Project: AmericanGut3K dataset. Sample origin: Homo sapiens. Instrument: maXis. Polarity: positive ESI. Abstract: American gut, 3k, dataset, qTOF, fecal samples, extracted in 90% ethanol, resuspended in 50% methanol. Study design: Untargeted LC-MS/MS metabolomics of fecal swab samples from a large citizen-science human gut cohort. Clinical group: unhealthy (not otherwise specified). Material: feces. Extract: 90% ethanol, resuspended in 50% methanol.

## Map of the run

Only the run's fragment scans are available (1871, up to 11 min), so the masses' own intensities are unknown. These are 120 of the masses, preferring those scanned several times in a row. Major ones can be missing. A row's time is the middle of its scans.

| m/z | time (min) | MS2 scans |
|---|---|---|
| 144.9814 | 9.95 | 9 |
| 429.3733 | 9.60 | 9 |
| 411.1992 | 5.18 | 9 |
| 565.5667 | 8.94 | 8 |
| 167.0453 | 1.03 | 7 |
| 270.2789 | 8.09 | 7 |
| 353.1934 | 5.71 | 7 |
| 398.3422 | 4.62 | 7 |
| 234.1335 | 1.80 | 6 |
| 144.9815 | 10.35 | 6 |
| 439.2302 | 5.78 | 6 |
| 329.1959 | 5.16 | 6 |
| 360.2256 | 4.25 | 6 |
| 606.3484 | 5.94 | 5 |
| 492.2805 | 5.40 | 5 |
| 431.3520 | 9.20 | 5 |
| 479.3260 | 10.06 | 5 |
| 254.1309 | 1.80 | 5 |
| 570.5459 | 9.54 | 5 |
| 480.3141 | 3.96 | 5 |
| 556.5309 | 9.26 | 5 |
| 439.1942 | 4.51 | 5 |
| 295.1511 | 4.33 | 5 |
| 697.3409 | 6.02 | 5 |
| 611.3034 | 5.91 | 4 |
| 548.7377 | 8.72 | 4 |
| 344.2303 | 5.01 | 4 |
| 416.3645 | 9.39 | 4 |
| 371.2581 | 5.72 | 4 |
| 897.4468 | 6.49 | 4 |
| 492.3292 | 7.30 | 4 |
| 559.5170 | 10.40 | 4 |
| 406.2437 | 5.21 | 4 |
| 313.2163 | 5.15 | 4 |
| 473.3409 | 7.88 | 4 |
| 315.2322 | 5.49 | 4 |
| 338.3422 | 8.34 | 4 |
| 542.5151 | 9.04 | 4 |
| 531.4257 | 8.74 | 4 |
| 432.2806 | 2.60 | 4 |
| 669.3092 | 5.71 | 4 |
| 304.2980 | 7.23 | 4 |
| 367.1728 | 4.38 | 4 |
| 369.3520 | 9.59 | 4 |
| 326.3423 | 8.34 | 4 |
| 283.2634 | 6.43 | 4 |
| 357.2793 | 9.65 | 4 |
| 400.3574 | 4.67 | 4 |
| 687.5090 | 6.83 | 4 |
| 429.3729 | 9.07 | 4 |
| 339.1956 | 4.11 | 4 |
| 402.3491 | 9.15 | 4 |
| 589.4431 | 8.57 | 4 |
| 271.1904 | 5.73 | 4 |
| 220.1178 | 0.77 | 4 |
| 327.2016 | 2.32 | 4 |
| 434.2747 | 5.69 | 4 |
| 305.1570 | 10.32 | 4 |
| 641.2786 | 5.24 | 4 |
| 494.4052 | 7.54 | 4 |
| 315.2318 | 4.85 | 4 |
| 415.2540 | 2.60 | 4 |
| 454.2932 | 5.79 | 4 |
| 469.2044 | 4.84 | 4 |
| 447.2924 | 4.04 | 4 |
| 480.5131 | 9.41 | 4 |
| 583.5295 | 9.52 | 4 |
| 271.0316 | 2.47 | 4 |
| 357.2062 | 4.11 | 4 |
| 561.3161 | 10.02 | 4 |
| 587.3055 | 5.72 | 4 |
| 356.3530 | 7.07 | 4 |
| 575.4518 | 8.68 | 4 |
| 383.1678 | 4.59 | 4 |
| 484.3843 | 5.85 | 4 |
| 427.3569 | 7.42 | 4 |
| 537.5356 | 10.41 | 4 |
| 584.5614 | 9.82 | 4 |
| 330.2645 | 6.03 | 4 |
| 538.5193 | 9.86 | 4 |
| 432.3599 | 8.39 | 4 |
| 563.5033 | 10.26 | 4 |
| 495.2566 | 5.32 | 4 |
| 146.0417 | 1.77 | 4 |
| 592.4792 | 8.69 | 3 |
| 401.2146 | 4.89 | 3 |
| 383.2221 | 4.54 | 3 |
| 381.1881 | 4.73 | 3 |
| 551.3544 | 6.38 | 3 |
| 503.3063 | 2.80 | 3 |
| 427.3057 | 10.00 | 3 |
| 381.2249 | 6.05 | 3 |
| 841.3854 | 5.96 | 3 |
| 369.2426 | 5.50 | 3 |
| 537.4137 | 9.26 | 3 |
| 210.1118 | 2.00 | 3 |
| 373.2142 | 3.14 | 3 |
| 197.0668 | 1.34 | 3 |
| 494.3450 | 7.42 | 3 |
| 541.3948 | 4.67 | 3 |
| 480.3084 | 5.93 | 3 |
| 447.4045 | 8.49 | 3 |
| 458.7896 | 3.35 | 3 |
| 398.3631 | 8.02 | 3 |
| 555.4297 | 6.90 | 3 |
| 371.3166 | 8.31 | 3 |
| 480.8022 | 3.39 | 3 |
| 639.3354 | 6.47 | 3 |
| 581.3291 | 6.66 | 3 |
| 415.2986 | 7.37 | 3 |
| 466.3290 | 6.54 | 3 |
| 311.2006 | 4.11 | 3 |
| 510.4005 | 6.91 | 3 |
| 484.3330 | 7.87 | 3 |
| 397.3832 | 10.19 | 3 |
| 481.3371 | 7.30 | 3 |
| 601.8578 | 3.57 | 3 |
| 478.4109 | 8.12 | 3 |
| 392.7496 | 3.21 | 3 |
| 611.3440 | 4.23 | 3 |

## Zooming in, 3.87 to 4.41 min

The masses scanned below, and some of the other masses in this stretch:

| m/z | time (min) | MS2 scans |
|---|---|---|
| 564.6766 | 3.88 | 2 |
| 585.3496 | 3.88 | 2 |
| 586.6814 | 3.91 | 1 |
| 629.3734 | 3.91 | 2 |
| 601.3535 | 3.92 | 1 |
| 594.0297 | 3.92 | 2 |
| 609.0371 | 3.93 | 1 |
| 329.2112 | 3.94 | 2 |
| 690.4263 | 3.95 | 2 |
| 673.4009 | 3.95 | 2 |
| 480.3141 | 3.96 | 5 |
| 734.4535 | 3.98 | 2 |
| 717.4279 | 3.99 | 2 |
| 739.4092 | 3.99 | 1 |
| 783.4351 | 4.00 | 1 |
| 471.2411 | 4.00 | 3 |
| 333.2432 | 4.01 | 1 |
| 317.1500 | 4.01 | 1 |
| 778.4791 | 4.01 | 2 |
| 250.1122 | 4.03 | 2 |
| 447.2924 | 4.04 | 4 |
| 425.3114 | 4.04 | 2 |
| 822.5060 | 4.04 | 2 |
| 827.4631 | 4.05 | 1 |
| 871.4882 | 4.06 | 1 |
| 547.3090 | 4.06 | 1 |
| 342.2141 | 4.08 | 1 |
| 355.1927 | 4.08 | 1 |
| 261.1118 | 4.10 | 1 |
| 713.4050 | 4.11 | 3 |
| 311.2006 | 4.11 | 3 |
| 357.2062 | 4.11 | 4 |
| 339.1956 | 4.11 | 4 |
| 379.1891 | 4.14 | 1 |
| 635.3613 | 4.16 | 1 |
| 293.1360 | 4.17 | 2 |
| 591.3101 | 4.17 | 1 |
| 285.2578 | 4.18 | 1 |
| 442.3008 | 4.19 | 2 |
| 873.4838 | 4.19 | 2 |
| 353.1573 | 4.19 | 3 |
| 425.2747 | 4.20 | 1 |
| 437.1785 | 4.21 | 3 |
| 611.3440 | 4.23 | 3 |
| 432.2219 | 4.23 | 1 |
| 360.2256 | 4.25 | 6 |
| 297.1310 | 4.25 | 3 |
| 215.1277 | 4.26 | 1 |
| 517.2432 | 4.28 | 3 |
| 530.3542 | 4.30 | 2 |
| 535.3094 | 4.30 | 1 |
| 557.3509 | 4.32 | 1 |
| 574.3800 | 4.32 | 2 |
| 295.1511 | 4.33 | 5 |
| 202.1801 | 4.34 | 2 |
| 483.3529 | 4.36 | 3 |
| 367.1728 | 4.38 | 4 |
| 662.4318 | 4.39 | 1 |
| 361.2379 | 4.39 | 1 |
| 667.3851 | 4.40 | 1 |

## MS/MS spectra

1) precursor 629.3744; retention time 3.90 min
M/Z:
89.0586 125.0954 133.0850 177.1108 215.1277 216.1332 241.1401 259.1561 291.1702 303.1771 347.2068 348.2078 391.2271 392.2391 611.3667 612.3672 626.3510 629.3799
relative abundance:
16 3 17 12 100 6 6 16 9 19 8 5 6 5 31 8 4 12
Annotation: C29H57O14+; most likely C29H56O14 as [M+H]+. No structure assigned.
Ranked candidates for C29H56O14 [M+H]+:
- O=C(O)CCCCCCCC(=O)OCCOCCOCCOCCOCCOCCOCCOCCOCCOCCO (in silico), p=20%
- something else, p=80%
Assigned peaks:
- 89.0586: C4H9O2+
- 133.0850: C6H13O3+
- 177.1108: C8H17O4+
- 215.1277: C11H19O4+
- 347.2068: C17H31O7+
- 629.3799: precursor

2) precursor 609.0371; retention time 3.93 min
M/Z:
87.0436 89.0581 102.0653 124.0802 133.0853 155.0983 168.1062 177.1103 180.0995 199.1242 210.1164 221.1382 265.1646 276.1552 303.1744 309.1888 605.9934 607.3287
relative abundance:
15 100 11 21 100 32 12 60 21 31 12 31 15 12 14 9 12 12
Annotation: By mass alone: 102.0653 C3H8N3O+, 87.0436 C4H7O2+.

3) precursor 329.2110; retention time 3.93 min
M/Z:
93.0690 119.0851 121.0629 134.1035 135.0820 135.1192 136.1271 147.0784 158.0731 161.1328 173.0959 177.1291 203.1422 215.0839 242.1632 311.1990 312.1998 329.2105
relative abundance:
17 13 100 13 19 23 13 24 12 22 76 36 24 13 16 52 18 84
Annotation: C21H29O3+; most likely C21H28O3 as [M+H]+. No structure assigned.

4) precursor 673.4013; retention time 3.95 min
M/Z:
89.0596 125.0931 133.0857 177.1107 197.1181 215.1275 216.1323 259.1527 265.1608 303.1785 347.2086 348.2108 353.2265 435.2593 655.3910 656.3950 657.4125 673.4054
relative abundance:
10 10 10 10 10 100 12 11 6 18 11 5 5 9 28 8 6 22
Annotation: C31H61O15+; most likely C31H60O15 as [M+H]+. No structure assigned.
Ranked candidates for C31H60O15 [M+H]+:
- O=C(O)CCCCCCCC(=O)OCCOCCOCCOCCOCCOCCOCCOCCOCCOCCOCCO (in silico), p=22%
- something else, p=78%
Assigned peaks:
- 89.0596: C4H9O2+
- 133.0857: C6H13O3+
- 177.1107: C8H17O4+
- 215.1275: C11H19O4+
- 259.1527: C13H23O5+
- 303.1785: C15H27O6+
- 353.2265: C27H29+
- 435.2593: C21H39O9+
- 655.3910: C31H59O14+ (H2O lost)
- 673.4054: precursor

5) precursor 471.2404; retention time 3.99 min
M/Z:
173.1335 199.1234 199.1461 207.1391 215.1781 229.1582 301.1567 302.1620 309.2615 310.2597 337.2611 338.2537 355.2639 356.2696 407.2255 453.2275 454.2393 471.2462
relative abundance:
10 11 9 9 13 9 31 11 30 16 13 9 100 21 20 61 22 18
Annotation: C24H39O7S+; most likely C24H38O7S as [M+H]+. No structure assigned. Likely class: Steroids and steroid derivatives.
Ranked candidates for C24H38O7S [M+H]+:
- CC(CCC(=O)O)C1CCC2C3CCC4CC(OS(=O)(=O)O)CCC4(C)C3CC(=O)C12C (in silico), p=18%
- CC(C=CC(=O)O)C1CCC2C3C(O)CC4CC(OS(=O)(=O)O)CCC4(C)C3CCC12C (in silico), p=3%
- something else, p=79%
Assigned peaks:
- 215.1781: C16H23+
- 229.1582: C16H21O+
- 309.2615: C20H37S+
- 355.2639: C21H39O2S+
- 407.2255: C23H35O4S+ (CH2O2 + H2O lost)
- 453.2275: C24H37O6S+ (H2O lost)
- 454.2393: C24H38O6S+•

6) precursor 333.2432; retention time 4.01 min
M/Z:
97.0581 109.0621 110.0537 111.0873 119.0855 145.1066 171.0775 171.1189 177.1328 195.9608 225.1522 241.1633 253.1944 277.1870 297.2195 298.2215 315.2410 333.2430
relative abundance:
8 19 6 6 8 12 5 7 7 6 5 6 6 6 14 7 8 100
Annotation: Ion formula probably C21H33O3+.

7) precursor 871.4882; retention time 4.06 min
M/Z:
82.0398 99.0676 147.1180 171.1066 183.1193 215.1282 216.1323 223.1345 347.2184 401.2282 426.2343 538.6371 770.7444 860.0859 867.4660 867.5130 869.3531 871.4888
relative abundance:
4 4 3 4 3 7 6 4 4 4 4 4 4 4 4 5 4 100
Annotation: The ion is C39H76NaO19+. Another ion of the same compound would help confirm this.

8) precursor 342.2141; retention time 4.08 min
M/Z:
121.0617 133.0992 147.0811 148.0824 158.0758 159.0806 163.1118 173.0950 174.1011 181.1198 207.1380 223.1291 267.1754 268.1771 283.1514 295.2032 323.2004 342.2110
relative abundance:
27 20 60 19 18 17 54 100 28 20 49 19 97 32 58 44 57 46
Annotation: Ion formula probably C22H29O3+. The selected precursor is its M+1 isotope peak.

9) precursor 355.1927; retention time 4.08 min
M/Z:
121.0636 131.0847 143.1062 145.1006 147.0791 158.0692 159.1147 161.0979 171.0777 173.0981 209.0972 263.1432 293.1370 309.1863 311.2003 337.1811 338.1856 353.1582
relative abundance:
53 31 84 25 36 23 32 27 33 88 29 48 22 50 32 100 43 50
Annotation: Ion formula probably C22H27O4+. This scan alone may not settle the call.

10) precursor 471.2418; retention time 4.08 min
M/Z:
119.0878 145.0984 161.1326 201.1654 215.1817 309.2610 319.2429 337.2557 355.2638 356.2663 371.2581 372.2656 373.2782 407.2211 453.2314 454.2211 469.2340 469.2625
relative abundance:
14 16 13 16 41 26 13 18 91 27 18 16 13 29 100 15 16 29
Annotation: The ion is C24H39O7S+. Likely class: Steroids and steroid derivatives.
Assigned peaks:
- 119.0878: C6H15S+
- 161.1326: C12H17+
- 201.1654: C12H25S+
- 215.1817: C13H27S+
- 309.2610: C20H37S+
- 319.2429: C21H35S+
- 355.2638: C21H39O2S+
- 372.2656: C24H36O3+•
- 453.2314: C24H37O6S+ (H2O lost)

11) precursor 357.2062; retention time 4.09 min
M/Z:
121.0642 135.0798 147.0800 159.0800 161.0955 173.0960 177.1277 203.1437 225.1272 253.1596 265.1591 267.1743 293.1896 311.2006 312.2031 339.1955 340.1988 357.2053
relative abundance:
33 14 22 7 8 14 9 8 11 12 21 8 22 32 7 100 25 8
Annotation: The ion is C22H29O4+. Likely class: Steroids and steroid derivatives.
Assigned peaks:
- 121.0642: C8H9O+
- 135.0798: C9H11O+
- 147.0800: C10H11O+
- 159.0800: C11H11O+
- 161.0955: C11H13O+
- 173.0960: C12H13O+
- 177.1277: C12H17O+
- 203.1437: C14H19O+
- 225.1272: C16H17O+
- 253.1596: C18H21O+
- 265.1591: C19H21O+ (C3H8O3 lost)
- 267.1743: C19H23O+ (C3H6O3 lost)
- 293.1896: C21H25O+ (CH2O2 + H2O lost)
- 311.2006: C21H27O2+ (CH2O2 lost)
- 339.1955: C22H27O3+ (H2O lost)
- 357.2053: precursor

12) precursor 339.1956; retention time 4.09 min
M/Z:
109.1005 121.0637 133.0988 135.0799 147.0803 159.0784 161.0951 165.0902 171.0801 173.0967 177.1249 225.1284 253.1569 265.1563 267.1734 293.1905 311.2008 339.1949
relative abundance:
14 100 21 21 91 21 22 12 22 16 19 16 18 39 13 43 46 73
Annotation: The ion is C22H27O3+. Likely class: Steroids and steroid derivatives.
Assigned peaks:
- 109.1005: C8H13+
- 121.0637: C8H9O+
- 135.0799: C9H11O+
- 147.0803: C10H11O+
- 161.0951: C11H13O+
- 165.0902: C10H13O2+
- 171.0801: C12H11O+
- 173.0967: C12H13O+
- 253.1569: C18H21O+ (C4H6O2 lost)
- 265.1563: C19H21O+ (C3H6O2 lost)
- 267.1734: C19H23O+ (C3H4O2 lost)
- 293.1905: C21H25O+ (CH2O2 lost)
- 311.2008: C21H27O2+ (CO lost)
- 339.1949: precursor

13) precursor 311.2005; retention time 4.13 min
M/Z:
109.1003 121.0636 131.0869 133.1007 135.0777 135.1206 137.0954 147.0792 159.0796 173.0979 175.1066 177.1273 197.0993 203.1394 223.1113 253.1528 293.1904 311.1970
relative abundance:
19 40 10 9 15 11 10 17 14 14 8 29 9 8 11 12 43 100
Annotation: Precursor loses H2O to 293.1904. Candidate ion formulas, none certain: C21H27O2+, score 0.94. If right, neutral C21H26O2, [M+H]+. Under C21H27O2+: fragment formulas: 293.1904 C21H25O+, 223.1113 C16H15O+, 177.1273 C12H17O+, 159.0796 C11H11O+, 147.0792 C10H11O+, 137.0954 C9H13O+, 133.1007 C10H13+, 121.0636 C8H9O+, 109.1003 C8H13+.

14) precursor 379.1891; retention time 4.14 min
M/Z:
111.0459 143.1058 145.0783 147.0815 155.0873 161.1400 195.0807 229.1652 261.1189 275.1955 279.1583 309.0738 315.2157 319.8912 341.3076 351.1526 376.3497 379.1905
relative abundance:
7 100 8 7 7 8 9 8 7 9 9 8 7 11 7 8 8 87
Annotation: By mass alone: 161.1400 C6H17N4O+.

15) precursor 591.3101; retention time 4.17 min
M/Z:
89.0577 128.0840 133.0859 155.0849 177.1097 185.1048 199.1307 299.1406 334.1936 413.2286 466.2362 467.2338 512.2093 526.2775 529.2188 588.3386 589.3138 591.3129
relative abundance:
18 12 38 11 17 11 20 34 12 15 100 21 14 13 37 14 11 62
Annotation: By mass alone: 155.0849 C12H11+, 133.0859 C6H13O3+.

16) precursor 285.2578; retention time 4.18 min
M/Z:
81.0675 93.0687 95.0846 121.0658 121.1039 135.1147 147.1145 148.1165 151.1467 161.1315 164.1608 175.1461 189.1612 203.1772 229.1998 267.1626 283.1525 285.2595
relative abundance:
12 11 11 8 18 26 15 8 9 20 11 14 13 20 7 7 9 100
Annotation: By mass alone: 161.1315 C12H17+, 95.0846 C7H11+.

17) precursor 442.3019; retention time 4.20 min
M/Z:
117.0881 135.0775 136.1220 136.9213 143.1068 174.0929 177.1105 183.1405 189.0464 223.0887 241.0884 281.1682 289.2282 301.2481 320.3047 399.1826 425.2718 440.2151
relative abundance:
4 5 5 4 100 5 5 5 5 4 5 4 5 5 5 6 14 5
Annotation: Tentatively CCCCCC(=O)OCCOCCOCCOCCOCCOCCOCCO (C20H40O9, [M+NH4]+). This scan alone may not settle the call.
Ranked candidates for C20H40O9 [M+NH4]+:
- CCCCCC(=O)OCCOCCOCCOCCOCCOCCOCCO, p=61%
- something else, p=39%
Assigned peaks:
- 143.1068: C8H15O2+
- 177.1105: C8H17O4+
- 425.2718: C20H41O9+ (NH3 lost)

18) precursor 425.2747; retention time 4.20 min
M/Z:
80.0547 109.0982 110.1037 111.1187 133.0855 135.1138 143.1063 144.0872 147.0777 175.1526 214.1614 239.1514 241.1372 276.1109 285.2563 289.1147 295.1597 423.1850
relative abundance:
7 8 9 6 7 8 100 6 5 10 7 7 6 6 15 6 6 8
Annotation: Comes out with scan 17, and the two masses fit one molecule, C20H40O9, as [M+NH4]+ there and [M+H]+ here. That would make the ion C20H41O9+.
Assigned peaks:
- 133.0855: C6H13O3+
- 143.1063: C8H15O2+

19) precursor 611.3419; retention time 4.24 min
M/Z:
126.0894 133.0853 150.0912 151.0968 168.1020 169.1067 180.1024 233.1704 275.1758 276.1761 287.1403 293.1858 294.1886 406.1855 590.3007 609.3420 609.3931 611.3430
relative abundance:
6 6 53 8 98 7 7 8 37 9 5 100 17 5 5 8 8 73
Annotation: C33H47N4O7+; most likely C33H46N4O7 as [M+H]+. No structure assigned. Likely class: Tetrapyrroles and derivatives.
Assigned peaks:
- 150.0912: C9H12NO+
- 168.1020: C9H14NO2+
- 180.1024: C10H14NO2+
- 275.1758: C16H23N2O2+
- 293.1858: C16H25N2O3+
- 406.1855: C21H28NO7+
- 611.3430: precursor

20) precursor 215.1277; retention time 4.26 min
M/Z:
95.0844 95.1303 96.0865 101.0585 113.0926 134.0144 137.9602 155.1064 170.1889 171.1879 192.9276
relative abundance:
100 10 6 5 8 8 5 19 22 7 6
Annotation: The ion is C11H19O4+. This scan alone may not settle the call.
Assigned peaks:
- 95.0844: C7H11+
- 101.0585: C5H9O2+
- 155.1064: C9H15O2+ (C2H4O2 lost)

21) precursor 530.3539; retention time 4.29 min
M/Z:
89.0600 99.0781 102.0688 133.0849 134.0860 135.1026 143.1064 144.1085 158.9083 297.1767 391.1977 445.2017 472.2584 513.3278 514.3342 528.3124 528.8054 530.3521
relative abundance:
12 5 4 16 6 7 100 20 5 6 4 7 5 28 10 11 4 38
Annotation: C24H52NO11+; most likely C24H48O11 as [M+NH4]+. No structure assigned. Likely class: Fatty Acyls. This scan alone may not settle the call.
Ranked candidates for C24H48O11 [M+NH4]+:
- CCCCCC(=O)OCCOCCOCCOCCOCCOCCOCCOCCOCCO, p=39%
- CCC(C)CC(=O)OCCOCCOCCOCCOCCOCCOCCOCCOCCO (in silico), p=6%
- something else, p=55%
Assigned peaks:
- 89.0600: C4H9O2+
- 133.0849: C6H13O3+
- 143.1064: C8H15O2+
- 513.3278: C24H49O11+ (NH3 lost)
- 530.3521: precursor

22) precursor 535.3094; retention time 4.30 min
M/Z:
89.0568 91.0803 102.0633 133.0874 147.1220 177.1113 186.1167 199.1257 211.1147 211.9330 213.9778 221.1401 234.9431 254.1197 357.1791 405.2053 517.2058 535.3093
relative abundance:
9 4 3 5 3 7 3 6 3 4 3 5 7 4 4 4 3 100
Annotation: Appears at about the same time as scan 21, and the two masses fit one molecule, C24H48O11, as [M+NH4]+ there and [M+Na]+ here. So this ion is probably C24H48NaO11+.

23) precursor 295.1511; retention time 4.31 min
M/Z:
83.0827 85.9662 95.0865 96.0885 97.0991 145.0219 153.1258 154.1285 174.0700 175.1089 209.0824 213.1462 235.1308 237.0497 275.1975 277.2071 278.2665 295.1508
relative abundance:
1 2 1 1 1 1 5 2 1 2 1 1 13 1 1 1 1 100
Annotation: C14H24NaO5+; most likely C14H24O5 as [M+Na]+. No structure assigned.
Assigned peaks:
- 175.1089: C10H16NaO+
- 213.1462: C10H22NaO3+ (C4H2O2 lost)
- 235.1308: C12H20NaO3+ (C2H4O2 lost)
- 295.1508: precursor

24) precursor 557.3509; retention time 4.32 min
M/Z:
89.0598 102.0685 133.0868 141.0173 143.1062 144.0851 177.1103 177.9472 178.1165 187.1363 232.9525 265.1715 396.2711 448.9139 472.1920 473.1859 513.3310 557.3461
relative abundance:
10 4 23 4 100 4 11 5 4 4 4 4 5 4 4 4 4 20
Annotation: C26H53O12+; most likely C26H52O12 as [M+H]+. No structure assigned.
Assigned peaks:
- 89.0598: C4H9O2+
- 141.0173: C6H5O4+
- 143.1062: C8H15O2+
- 557.3461: precursor

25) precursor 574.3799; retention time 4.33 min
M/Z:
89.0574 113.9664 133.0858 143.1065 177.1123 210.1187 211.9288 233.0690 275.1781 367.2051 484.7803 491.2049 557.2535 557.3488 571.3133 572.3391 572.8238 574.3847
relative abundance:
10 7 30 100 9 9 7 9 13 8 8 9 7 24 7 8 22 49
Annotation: Appears at about the same time as scan 24, and the two masses fit one molecule, C26H52O12, as [M+H]+ there and [M+NH4]+ here. The ion is then C26H56NO12+.
Assigned peaks:
- 133.0858: C6H13O3+
- 143.1065: C8H15O2+
- 177.1123: C8H17O4+
- 275.1781: C21H23+
- 557.3488: C26H53O12+ (NH3 lost)
- 574.3847: precursor

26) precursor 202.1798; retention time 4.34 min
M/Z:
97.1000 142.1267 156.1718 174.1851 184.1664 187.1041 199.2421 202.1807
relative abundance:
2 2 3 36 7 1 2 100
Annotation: C11H24NO2+; most likely C11H23NO2 as [M+H]+. No structure assigned. This scan alone may not settle the call.
Assigned peaks:
- 97.1000: C7H13+
- 174.1851: C10H24NO+ (CO lost)
- 202.1807: precursor

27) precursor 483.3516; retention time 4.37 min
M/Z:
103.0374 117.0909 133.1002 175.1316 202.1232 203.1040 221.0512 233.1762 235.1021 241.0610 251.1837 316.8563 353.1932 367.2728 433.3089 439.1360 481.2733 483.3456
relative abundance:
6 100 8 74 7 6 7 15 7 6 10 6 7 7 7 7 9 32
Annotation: Likely PPG (8), CC(O)COC(C)COC(C)COC(C)COC(C)COC(C)COC(C)COC(C)CO (C24H50O9, [M+H]+). Likely class: Organooxygen compounds.
Ranked candidates for C24H50O9 [M+H]+:
- PPG (8), CC(O)COC(C)COC(C)COC(C)COC(C)COC(C)COC(C)COC(C)CO, p=83%
- CC(O)COC(C)COC(C)COC(C)COCC(C)OCC(C)OCC(C)OCC(C)O, p=3%
- something else, p=14%
Assigned peaks:
- 117.0909: C6H13O2+
- 133.1002: C10H13+
- 175.1316: C9H19O3+
- 251.1837: C12H27O5+

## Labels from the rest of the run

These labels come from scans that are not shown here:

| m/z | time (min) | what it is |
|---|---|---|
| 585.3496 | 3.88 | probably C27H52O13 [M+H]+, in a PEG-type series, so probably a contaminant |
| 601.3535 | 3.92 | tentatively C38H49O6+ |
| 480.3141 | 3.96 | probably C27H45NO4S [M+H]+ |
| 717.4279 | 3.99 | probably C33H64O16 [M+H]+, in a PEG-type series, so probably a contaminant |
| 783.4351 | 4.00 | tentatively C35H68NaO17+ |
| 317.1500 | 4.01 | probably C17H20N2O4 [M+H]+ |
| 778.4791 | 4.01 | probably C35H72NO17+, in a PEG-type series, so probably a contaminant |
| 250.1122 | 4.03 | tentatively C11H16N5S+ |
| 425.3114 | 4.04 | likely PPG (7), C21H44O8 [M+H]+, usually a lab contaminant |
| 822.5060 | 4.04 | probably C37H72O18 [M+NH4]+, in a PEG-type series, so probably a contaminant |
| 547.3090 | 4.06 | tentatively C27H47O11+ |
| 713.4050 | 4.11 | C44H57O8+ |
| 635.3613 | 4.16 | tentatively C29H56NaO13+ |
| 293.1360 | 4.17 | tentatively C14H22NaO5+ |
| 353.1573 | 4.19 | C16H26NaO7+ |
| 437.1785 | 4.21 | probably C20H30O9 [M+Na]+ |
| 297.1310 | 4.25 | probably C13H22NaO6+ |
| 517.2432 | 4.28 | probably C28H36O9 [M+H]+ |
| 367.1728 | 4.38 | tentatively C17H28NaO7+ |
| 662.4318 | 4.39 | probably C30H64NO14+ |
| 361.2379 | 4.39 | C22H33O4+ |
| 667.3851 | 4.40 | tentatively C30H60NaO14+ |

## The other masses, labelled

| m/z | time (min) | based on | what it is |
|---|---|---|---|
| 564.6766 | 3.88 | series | probably an ethoxylated polymer, one of a series with steps of C2H4O |
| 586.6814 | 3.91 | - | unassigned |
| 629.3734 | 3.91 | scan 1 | probably C29H56O14 [M+H]+, in a PEG-type series, so probably a contaminant |
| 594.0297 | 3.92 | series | probably an ethoxylated polymer, one of a series with steps of C2H4O |
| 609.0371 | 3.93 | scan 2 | unassigned |
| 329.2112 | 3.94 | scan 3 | probably C21H28O3 [M+H]+ |
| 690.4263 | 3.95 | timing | probably [M+NH4]+ of the molecule that gives 673.4009 (C31H60O15), in a PEG-type series, so probably a contaminant |
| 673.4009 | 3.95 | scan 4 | probably C31H60O15 [M+H]+, in a PEG-type series, so probably a contaminant |
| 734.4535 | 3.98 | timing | probably [M+NH4]+ of the molecule that gives 717.4279 (C33H64O16), in a PEG-type series, so probably a contaminant |
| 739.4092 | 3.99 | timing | probably [M+Na]+ of the molecule that gives 717.4279 (C33H64O16), in a PEG-type series, so probably a contaminant |
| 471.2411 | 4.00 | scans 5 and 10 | probably C24H38O7S [M+H]+ |
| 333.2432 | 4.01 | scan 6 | tentatively C21H33O3+ |
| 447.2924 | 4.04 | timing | probably [M+Na]+ of the molecule that gives 425.3114 (likely PPG (7)), usually a lab contaminant |
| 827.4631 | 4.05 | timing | probably [M+Na]+ of the molecule that gives 822.5060 (C37H72O18), in a PEG-type series, so probably a contaminant |
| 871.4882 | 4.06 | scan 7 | probably C39H76NaO19+ |
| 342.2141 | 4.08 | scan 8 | perhaps an isotope peak of C22H29O3+ |
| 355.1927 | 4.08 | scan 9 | tentatively C22H27O4+ |
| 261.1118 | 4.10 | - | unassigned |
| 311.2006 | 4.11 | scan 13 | unassigned |
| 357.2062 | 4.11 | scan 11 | C22H29O4+ |
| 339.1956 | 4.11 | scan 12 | C22H27O3+ |
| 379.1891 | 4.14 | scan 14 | unassigned |
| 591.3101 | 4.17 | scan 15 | unassigned |
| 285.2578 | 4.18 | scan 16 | unassigned |
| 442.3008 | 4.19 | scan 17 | tentatively CCCCCC(=O)OCCOCCOCCOCCOCCOCCOCCO, C20H40O9 [M+NH4]+, usually a lab contaminant |
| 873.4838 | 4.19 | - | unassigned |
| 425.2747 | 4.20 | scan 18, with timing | probably [M+H]+ of the molecule that gives 442.3008 (tentatively CCCCCC(=O)OCCOCCOCCOCCOCCOCCOCCO), usually a lab contaminant |
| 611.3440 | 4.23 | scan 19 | probably C33H46N4O7 [M+H]+ |
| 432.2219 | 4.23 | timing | probably [M+NH4]+ of the molecule that gives 437.1785 (C20H30O9) |
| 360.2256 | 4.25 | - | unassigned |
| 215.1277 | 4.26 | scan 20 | probably C11H19O4+ |
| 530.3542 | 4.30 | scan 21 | probably C24H48O11 [M+NH4]+ |
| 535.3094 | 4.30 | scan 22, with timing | probably [M+Na]+ of the molecule that gives 530.3542 (C24H48O11) |
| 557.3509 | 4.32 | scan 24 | probably C26H52O12 [M+H]+ |
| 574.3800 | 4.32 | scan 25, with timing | probably [M+NH4]+ of the molecule that gives 557.3509 (C26H52O12) |
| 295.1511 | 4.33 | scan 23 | probably C14H24O5 [M+Na]+ |
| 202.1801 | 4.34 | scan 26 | probably C11H23NO2 [M+H]+ |
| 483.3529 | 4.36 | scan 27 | likely PPG (8), C24H50O9 [M+H]+, usually a lab contaminant |

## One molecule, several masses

- At 3.95 min, 2 masses probably come from one molecule, C31H60O15, in a PEG-type series, so probably a contaminant: 673.4009 [M+H]+ and 690.4263 [M+NH4]+.
- At 3.99 min, 3 masses probably come from one molecule, C33H64O16, in a PEG-type series, so probably a contaminant: 717.4279 [M+H]+, 739.4092 [M+Na]+ and 734.4535 [M+NH4]+.
- At 4.04 min, 2 masses probably come from one molecule, likely PPG (7) (C21H44O8), usually a lab contaminant: 425.3114 [M+H]+ and 447.2924 [M+Na]+.
- At 4.04 min, 2 masses probably come from one molecule, C37H72O18, in a PEG-type series, so probably a contaminant: 822.5060 [M+NH4]+ and 827.4631 [M+Na]+.
- At 4.19 min, 2 masses probably come from one molecule, tentatively CCCCCC(=O)OCCOCCOCCOCCOCCOCCOCCO (C20H40O9), usually a lab contaminant: 442.3008 [M+NH4]+ and 425.2747 [M+H]+.
- At 4.21 min, 2 masses probably come from one molecule, C20H30O9: 437.1785 [M+Na]+ and 432.2219 [M+NH4]+.
- At 4.30 min, 2 masses probably come from one molecule, C24H48O11: 530.3542 [M+NH4]+ and 535.3094 [M+Na]+.
- At 4.32 min, 2 masses probably come from one molecule, C26H52O12: 557.3509 [M+H]+ and 574.3800 [M+NH4]+.